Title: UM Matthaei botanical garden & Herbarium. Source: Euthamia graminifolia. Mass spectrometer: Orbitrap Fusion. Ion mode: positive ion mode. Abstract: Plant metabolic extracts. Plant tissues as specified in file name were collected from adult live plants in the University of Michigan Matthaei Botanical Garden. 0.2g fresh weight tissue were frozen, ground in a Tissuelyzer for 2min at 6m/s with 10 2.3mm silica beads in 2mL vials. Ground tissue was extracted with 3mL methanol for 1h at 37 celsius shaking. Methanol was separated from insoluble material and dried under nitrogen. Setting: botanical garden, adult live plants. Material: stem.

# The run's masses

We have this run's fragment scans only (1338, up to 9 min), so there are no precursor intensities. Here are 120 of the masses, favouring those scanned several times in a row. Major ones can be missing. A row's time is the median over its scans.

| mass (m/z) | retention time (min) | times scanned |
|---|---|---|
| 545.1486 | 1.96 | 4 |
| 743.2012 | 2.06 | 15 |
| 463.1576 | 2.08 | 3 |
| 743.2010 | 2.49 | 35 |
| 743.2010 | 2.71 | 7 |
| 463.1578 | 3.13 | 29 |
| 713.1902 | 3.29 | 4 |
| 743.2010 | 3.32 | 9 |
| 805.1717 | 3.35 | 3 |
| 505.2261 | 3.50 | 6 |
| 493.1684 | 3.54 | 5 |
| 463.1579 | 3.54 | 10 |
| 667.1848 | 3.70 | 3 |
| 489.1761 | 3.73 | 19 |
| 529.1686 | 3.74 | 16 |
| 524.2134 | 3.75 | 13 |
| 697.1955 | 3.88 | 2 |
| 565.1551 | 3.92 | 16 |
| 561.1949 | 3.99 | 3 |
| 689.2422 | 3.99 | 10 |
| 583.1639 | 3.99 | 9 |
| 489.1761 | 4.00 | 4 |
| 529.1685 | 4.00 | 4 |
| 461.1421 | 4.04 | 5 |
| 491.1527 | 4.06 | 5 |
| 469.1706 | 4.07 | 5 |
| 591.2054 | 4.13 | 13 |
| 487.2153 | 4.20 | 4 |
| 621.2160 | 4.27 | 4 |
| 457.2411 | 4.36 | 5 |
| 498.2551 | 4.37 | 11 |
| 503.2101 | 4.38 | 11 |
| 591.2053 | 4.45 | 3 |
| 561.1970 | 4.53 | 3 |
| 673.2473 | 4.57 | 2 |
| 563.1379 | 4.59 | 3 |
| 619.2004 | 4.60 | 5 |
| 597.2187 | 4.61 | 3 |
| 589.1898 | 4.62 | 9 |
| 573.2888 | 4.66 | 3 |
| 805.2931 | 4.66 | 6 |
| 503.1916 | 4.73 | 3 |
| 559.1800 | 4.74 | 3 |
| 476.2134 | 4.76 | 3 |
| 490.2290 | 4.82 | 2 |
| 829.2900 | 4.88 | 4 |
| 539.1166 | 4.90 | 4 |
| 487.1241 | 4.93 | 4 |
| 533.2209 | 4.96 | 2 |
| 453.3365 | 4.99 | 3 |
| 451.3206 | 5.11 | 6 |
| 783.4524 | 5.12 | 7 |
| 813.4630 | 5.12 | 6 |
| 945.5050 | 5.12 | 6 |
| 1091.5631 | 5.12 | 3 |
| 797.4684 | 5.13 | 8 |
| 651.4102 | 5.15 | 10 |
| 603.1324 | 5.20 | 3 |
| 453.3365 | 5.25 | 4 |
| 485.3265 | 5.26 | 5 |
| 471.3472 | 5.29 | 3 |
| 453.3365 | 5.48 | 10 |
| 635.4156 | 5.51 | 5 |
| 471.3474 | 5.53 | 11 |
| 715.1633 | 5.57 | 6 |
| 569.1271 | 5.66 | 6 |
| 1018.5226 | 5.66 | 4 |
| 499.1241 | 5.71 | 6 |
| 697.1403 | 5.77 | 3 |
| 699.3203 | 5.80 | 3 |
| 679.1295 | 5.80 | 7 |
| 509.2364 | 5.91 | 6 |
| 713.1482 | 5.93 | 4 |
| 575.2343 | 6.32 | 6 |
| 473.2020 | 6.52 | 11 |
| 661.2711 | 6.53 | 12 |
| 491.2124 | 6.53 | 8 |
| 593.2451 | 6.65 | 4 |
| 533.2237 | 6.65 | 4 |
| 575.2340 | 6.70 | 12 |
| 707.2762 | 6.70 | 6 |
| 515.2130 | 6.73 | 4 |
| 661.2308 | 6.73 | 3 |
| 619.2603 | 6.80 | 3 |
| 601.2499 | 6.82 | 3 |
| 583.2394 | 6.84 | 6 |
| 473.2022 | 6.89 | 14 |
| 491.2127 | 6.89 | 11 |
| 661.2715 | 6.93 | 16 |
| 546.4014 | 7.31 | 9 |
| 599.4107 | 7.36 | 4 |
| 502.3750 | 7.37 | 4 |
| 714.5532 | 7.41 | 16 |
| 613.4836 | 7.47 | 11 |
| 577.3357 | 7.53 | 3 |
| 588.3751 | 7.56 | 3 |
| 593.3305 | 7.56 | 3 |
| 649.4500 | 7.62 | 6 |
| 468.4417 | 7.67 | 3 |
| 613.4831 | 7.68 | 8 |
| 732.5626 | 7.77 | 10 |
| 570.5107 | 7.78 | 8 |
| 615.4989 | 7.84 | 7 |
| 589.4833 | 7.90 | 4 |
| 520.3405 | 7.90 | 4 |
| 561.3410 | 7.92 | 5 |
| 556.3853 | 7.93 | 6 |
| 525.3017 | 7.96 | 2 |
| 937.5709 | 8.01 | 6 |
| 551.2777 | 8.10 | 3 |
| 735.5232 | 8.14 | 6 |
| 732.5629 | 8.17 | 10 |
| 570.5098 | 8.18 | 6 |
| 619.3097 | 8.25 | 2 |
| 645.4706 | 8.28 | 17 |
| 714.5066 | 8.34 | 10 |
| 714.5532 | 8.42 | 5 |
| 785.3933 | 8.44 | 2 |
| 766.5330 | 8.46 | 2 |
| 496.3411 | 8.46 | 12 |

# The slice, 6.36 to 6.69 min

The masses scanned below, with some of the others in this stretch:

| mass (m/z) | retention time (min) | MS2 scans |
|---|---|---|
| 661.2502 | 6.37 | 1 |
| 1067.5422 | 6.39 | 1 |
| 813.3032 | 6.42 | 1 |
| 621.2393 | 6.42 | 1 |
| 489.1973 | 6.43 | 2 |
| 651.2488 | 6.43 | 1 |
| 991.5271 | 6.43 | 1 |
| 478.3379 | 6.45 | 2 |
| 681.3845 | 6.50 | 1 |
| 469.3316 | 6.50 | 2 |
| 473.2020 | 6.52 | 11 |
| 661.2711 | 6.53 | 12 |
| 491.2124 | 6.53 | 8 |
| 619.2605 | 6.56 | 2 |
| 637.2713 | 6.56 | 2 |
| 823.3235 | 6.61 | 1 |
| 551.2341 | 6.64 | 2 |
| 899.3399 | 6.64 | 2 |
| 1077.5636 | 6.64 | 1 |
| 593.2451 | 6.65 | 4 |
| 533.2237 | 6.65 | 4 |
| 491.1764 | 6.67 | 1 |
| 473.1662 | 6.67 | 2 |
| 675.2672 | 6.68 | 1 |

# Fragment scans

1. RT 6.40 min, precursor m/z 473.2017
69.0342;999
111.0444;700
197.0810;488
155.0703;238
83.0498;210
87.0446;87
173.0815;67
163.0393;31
Ion formula C22H33O11+; adduct and structure open. This ion alone may not settle the call. (p = 0.97).
Fragment ions:
- 69.0342 C4H5O+
- 83.0498 C5H7O+
- 87.0446 C4H7O2+
- 111.0444 C6H7O2+
- 155.0703 C8H11O3+
- 173.0815 C8H13O4+
- 197.0810 C10H13O4+

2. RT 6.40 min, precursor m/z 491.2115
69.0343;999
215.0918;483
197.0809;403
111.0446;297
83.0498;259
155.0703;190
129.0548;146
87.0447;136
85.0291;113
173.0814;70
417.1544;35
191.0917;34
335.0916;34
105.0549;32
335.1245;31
Ion C22H35O12+, likely [M+H]+ of C22H34O12; structure open. (p = 0.73).
Fragment ions:
- 69.0343 C4H5O+
- 83.0498 C5H7O+
- 85.0291 C4H5O2+
- 87.0447 C4H7O2+
- 111.0446 C6H7O2+
- 129.0548 C6H9O3+
- 155.0703 C8H11O3+
- 173.0814 C8H13O4+
- 197.0809 C10H13O4+
- 215.0918 C10H15O5+

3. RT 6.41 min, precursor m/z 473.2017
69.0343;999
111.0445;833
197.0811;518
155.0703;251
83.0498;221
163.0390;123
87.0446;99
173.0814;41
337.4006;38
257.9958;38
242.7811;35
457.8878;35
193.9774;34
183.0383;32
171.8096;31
Elutes with scan 2, and together they fit one molecule, C22H34O12, as [M+H]+ there and [M+H-H2O]+ here. So this ion is probably C22H33O11+.
Fragment ions:
- 69.0343 C4H5O+
- 83.0498 C5H7O+
- 87.0446 C4H7O2+
- 111.0445 C6H7O2+
- 155.0703 C8H11O3+
- 163.0390 C9H7O3+
- 173.0814 C8H13O4+
- 197.0811 C10H13O4+

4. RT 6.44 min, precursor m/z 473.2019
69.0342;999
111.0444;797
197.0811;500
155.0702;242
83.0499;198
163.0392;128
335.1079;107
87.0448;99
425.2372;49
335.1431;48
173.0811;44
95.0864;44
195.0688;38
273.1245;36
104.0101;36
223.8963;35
Comes out with scan 2, and the two masses fit one molecule, C22H34O12, as [M+H]+ there and [M+H-H2O]+ here. The ion is then C22H33O11+.
Fragment ions:
- 69.0342 C4H5O+
- 83.0499 C5H7O+
- 87.0448 C4H7O2+
- 95.0864 C7H11+
- 111.0444 C6H7O2+
- 155.0702 C8H11O3+
- 163.0392 C9H7O3+
- 173.0811 C8H13O4+
- 197.0811 C10H13O4+

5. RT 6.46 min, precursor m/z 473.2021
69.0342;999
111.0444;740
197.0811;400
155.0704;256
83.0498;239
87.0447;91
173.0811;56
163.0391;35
Comes out with scan 2, and together they fit one molecule, C22H34O12, as [M+H]+ there and [M+H-H2O]+ here. That would make the ion C22H33O11+.
Fragment ions:
- 69.0342 C4H5O+
- 83.0498 C5H7O+
- 87.0447 C4H7O2+
- 111.0444 C6H7O2+
- 155.0704 C8H11O3+
- 173.0811 C8H13O4+
- 197.0811 C10H13O4+

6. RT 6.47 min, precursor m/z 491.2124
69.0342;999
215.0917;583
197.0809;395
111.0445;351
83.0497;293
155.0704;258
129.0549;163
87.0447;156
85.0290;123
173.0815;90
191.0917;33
Ion formula C22H35O12+; adduct and structure open. (p = 0.99).
Fragment ions:
- 69.0342 C4H5O+
- 83.0497 C5H7O+
- 85.0290 C4H5O2+
- 87.0447 C4H7O2+
- 111.0445 C6H7O2+
- 129.0549 C6H9O3+
- 155.0704 C8H11O3+
- 173.0815 C8H13O4+
- 197.0809 C10H13O4+
- 215.0917 C10H15O5+

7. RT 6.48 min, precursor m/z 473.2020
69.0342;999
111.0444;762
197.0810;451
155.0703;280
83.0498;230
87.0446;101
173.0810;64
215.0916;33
Comes out with scan 2, and the two masses fit one molecule, C22H34O12, as [M+H]+ there and [M+H-H2O]+ here. That would make the ion C22H33O11+.
Fragment ions:
- 69.0342 C4H5O+
- 83.0498 C5H7O+
- 87.0446 C4H7O2+
- 111.0444 C6H7O2+
- 155.0703 C8H11O3+
- 173.0810 C8H13O4+
- 197.0810 C10H13O4+

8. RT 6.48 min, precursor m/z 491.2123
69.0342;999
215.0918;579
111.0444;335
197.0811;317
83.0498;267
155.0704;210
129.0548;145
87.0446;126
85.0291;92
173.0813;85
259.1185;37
Ion formula C22H35O12+; adduct and structure open. (p = 0.99).
Fragment ions:
- 69.0342 C4H5O+
- 83.0498 C5H7O+
- 85.0291 C4H5O2+
- 87.0446 C4H7O2+
- 111.0444 C6H7O2+
- 129.0548 C6H9O3+
- 155.0704 C8H11O3+
- 173.0813 C8H13O4+
- 197.0811 C10H13O4+
- 215.0918 C10H15O5+

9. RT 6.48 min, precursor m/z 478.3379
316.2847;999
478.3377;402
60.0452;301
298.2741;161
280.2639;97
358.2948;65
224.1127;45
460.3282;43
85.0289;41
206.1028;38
Tentatively the lipid HexCer 18:0;O2 (C24H47NO8, [M+H]+). (p = 0.62).
Fragment ions:
- 60.0452 C2H6NO+
- 85.0289 C4H5O2+
- 224.1127 C8H18NO6+
- 280.2639 C18H34NO+
- 298.2741 C18H36NO2+
- 316.2847 C18H38NO3+
- 358.2948 C20H40NO4+
- 460.3282 C24H46NO7+
- 478.3377 precursor

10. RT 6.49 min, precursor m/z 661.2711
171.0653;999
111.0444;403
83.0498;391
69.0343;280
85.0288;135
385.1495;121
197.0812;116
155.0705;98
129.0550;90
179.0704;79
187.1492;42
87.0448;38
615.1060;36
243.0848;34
Best formula C30H44O16 as [M+H]+; not identified further.
Fragment ions:
- 69.0343 C4H5O+
- 83.0498 C5H7O+
- 85.0288 C4H5O2+
- 111.0444 C6H7O2+
- 129.0550 C6H9O3+
- 155.0705 C8H11O3+
- 171.0653 C8H11O4+
- 179.0704 C10H11O3+
- 187.1492 C14H19+
- 197.0812 C10H13O4+
- 385.1495 C18H25O9+

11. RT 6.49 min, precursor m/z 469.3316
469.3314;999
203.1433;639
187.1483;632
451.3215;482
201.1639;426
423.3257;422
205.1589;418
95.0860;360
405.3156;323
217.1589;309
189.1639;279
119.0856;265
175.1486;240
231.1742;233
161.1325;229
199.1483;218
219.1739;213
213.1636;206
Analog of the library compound (C=C(C)C1CCC2(C(=O)O)CCC3(C)C(CCC4C5(C)CCC(=O)C(C)(C)C5C(O)CC43C)C12); mass difference -2.0157, -H2. That gives C30H44O4 ([M+H]+). The scaffold is a hypothesis.
Fragment ions:
- 95.0860 C7H11+
- 119.0856 C9H11+
- 161.1325 C12H17+
- 175.1486 C13H19+
- 187.1483 C14H19+
- 189.1639 C14H21+
- 199.1483 C15H19+
- 201.1639 C15H21+
- 203.1433 C14H19O+
- 205.1589 C14H21O+
- 213.1636 C16H21+
- 217.1589 C15H21O+
- 219.1739 C15H23O+
- 231.1742 C16H23O+
- 405.3156 C29H41O+
- 451.3215 C30H43O3+
- 469.3314 precursor

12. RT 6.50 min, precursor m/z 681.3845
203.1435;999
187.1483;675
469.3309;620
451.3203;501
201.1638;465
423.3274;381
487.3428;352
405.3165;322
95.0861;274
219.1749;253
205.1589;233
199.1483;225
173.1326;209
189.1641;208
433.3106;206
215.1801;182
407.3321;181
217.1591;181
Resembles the [M+H]+ spectrum of 3-(Hexopyranosyloxy)-2,6,23-trihydroxyolean-12-en-28-oic acid (CC1(C)CCC2(C(=O)O)CCC3(C)C(=CCC4C5(C)CC(O)C(OC6OC(CO)C(O)C(O)C6O)C(C)(CO)C5C(O)CC43C)C2C1, m/z 667.4052); the precursor differs by +O -H2. Formula C36H56O12, [M+H]+. Treat the relationship as a lead only.
Fragment ions:
- 95.0861 C7H11+
- 173.1326 C13H17+
- 187.1483 C14H19+
- 189.1641 C14H21+
- 199.1483 C15H19+
- 201.1638 C15H21+
- 203.1435 C14H19O+
- 205.1589 C14H21O+
- 215.1801 C16H23+
- 217.1591 C15H21O+
- 405.3165 C29H41O+
- 423.3274 C29H43O2+
- 451.3203 C30H43O3+
- 469.3309 C30H45O4+
- 487.3428 C30H47O5+

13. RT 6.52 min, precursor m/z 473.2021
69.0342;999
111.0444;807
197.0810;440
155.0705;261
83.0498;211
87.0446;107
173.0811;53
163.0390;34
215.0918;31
Appears at about the same time as scan 2, and the two masses fit one molecule, C22H34O12, as [M+H]+ there and [M+H-H2O]+ here. So this ion is probably C22H33O11+.
Fragment ions:
- 69.0342 C4H5O+
- 83.0498 C5H7O+
- 87.0446 C4H7O2+
- 111.0444 C6H7O2+
- 155.0705 C8H11O3+
- 173.0811 C8H13O4+
- 197.0810 C10H13O4+

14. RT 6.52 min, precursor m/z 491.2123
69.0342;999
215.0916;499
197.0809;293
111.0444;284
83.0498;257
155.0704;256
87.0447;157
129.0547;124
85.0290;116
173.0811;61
Ion formula C22H35O12+; adduct and structure open. (p = 0.99).
Fragment ions:
- 69.0342 C4H5O+
- 83.0498 C5H7O+
- 85.0290 C4H5O2+
- 87.0447 C4H7O2+
- 111.0444 C6H7O2+
- 129.0547 C6H9O3+
- 155.0704 C8H11O3+
- 173.0811 C8H13O4+
- 197.0809 C10H13O4+
- 215.0916 C10H15O5+

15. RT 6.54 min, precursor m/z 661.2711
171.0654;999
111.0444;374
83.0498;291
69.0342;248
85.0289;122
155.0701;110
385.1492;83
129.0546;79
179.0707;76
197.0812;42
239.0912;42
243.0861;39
C30H45O16+ fits the precursor's mass; [M+H]+ of C30H44O16. Structure not assigned.
Fragment ions:
- 69.0342 C4H5O+
- 83.0498 C5H7O+
- 85.0289 C4H5O2+
- 111.0444 C6H7O2+
- 129.0546 C6H9O3+
- 155.0701 C8H11O3+
- 171.0654 C8H11O4+
- 179.0707 C10H11O3+
- 197.0812 C10H13O4+
- 239.0912 C12H15O5+
- 385.1492 C18H25O9+

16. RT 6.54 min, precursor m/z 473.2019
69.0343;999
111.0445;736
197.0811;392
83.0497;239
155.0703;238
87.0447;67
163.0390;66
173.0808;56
Comes out with scan 2, and the two masses fit one molecule, C22H34O12, as [M+H]+ there and [M+H-H2O]+ here. So this ion is probably C22H33O11+.
Fragment ions:
- 69.0343 C4H5O+
- 83.0497 C5H7O+
- 87.0447 C4H7O2+
- 111.0445 C6H7O2+
- 155.0703 C8H11O3+
- 163.0390 C9H7O3+
- 173.0808 C8H13O4+
- 197.0811 C10H13O4+

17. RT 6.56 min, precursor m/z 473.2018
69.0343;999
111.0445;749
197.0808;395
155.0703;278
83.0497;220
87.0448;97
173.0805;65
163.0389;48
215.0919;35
Elutes with scan 2, and the two masses fit one molecule, C22H34O12, as [M+H]+ there and [M+H-H2O]+ here. So this ion is probably C22H33O11+.
Fragment ions:
- 69.0343 C4H5O+
- 83.0497 C5H7O+
- 87.0448 C4H7O2+
- 111.0445 C6H7O2+
- 155.0703 C8H11O3+
- 163.0389 C9H7O3+
- 173.0805 C8H13O4+
- 197.0808 C10H13O4+

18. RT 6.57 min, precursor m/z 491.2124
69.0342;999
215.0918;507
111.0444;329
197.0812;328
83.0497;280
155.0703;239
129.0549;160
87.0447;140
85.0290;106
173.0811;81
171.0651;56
Ion formula C22H35O12+; adduct and structure open. (p = 0.99).
Fragment ions:
- 69.0342 C4H5O+
- 83.0497 C5H7O+
- 85.0290 C4H5O2+
- 87.0447 C4H7O2+
- 111.0444 C6H7O2+
- 129.0549 C6H9O3+
- 155.0703 C8H11O3+
- 171.0651 C8H11O4+
- 173.0811 C8H13O4+
- 197.0812 C10H13O4+
- 215.0918 C10H15O5+

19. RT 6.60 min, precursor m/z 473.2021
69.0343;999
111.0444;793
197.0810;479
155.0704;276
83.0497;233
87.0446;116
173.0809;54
This mass peaks at the same time as that of scan 2, and together they fit one molecule, C22H34O12, as [M+H]+ there and [M+H-H2O]+ here. That would make the ion C22H33O11+.
Fragment ions:
- 69.0343 C4H5O+
- 83.0497 C5H7O+
- 87.0446 C4H7O2+
- 111.0444 C6H7O2+
- 155.0704 C8H11O3+
- 173.0809 C8H13O4+
- 197.0810 C10H13O4+

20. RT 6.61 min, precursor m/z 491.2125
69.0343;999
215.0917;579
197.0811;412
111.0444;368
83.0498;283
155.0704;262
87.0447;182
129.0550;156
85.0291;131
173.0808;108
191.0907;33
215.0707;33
Ion formula C22H35O12+; adduct and structure open. (p = 0.99).
Fragment ions:
- 69.0343 C4H5O+
- 83.0498 C5H7O+
- 85.0291 C4H5O2+
- 87.0447 C4H7O2+
- 111.0444 C6H7O2+
- 129.0550 C6H9O3+
- 155.0704 C8H11O3+
- 173.0808 C8H13O4+
- 197.0811 C10H13O4+
- 215.0917 C10H15O5+

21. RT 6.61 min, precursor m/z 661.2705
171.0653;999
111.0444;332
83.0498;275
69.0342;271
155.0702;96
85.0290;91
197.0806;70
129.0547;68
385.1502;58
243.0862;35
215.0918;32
Ion C30H45O16+; neutral C30H44O16, RDBE 9; structure open.
Fragment ions:
- 69.0342 C4H5O+
- 83.0498 C5H7O+
- 85.0290 C4H5O2+
- 111.0444 C6H7O2+
- 129.0547 C6H9O3+
- 155.0702 C8H11O3+
- 171.0653 C8H11O4+
- 197.0806 C10H13O4+
- 385.1502 C18H25O9+

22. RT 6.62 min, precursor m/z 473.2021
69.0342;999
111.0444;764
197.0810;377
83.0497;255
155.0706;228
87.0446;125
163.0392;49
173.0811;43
This mass peaks at the same time as that of scan 2, and together they fit one molecule, C22H34O12, as [M+H]+ there and [M+H-H2O]+ here. So this ion is probably C22H33O11+.
Fragment ions:
- 69.0342 C4H5O+
- 83.0497 C5H7O+
- 87.0446 C4H7O2+
- 111.0444 C6H7O2+
- 155.0706 C8H11O3+
- 163.0392 C9H7O3+
- 173.0811 C8H13O4+
- 197.0810 C10H13O4+

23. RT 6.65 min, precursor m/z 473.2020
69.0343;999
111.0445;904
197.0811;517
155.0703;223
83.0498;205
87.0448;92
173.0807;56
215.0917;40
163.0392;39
This mass peaks at the same time as that of scan 2, and together they fit one molecule, C22H34O12, as [M+H]+ there and [M+H-H2O]+ here. The ion is then C22H33O11+.
Fragment ions:
- 69.0343 C4H5O+
- 83.0498 C5H7O+
- 87.0448 C4H7O2+
- 111.0445 C6H7O2+
- 155.0703 C8H11O3+
- 173.0807 C8H13O4+
- 197.0811 C10H13O4+
- 215.0917 C10H15O5+

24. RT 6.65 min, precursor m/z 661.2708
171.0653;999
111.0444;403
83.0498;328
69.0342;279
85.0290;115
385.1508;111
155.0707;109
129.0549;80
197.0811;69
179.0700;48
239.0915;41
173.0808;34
Best formula C30H44O16 as [M+H]+; not identified further.
Fragment ions:
- 69.0342 C4H5O+
- 83.0498 C5H7O+
- 85.0290 C4H5O2+
- 111.0444 C6H7O2+
- 129.0549 C6H9O3+
- 155.0707 C8H11O3+
- 171.0653 C8H11O4+
- 179.0700 C10H11O3+
- 197.0811 C10H13O4+
- 239.0915 C12H15O5+
- 385.1508 C18H25O9+

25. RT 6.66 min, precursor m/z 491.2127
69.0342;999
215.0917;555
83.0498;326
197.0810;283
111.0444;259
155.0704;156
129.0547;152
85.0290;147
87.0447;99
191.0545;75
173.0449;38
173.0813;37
Ion formula C22H35O12+; adduct and structure open. (p = 0.99).
Fragment ions:
- 69.0342 C4H5O+
- 83.0498 C5H7O+
- 85.0290 C4H5O2+
- 87.0447 C4H7O2+
- 111.0444 C6H7O2+
- 129.0547 C6H9O3+
- 155.0704 C8H11O3+
- 191.0545 C7H11O6+
- 197.0810 C10H13O4+
- 215.0917 C10H15O5+

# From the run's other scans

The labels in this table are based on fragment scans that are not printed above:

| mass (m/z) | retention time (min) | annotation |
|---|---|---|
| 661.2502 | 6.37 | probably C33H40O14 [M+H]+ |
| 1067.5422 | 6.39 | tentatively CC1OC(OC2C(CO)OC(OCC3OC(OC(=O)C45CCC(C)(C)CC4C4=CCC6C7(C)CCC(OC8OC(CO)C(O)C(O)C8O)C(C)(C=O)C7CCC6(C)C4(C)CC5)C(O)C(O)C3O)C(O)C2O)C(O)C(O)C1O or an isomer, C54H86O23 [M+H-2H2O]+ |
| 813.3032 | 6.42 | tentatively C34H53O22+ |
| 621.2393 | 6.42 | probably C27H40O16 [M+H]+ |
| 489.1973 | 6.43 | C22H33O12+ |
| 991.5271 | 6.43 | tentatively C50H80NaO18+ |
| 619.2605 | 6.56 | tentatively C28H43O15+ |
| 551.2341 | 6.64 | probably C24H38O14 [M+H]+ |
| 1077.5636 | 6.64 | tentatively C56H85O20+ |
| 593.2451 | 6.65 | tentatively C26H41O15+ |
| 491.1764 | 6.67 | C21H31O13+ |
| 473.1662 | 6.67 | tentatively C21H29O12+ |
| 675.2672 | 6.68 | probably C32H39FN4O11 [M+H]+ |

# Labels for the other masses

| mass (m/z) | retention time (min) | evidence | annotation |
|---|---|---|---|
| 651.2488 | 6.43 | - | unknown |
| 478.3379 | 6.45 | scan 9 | tentatively HexCer 18:0;O2, C24H47NO8 [M+H]+ |
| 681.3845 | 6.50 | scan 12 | probably C36H56O12 [M+H]+ |
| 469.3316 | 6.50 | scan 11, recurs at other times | probably C30H44O4 [M+H]+ (perhaps background, or a peak's tail) |
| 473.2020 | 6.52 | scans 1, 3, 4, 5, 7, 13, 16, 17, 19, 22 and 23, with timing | probably [M+H-H2O]+ of the molecule that gives 491.2124 (C22H34O12) |
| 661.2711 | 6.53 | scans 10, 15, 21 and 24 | probably C30H44O16 [M+H]+ |
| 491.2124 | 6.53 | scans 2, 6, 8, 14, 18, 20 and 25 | probably C22H34O12 [M+H]+ |
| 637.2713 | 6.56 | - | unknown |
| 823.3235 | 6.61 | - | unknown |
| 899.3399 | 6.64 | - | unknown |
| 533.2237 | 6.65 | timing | probably [M+H-H2O]+ of the molecule that gives 551.2341 (C24H38O14) |

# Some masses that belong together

- At 6.53 min, 2 masses probably come from one molecule, C22H34O12: 491.2124 [M+H]+ and 473.2020 [M+H-H2O]+.
- At 6.64 min, 2 masses probably come from one molecule, C24H38O14: 551.2341 [M+H]+ and 533.2237 [M+H-H2O]+.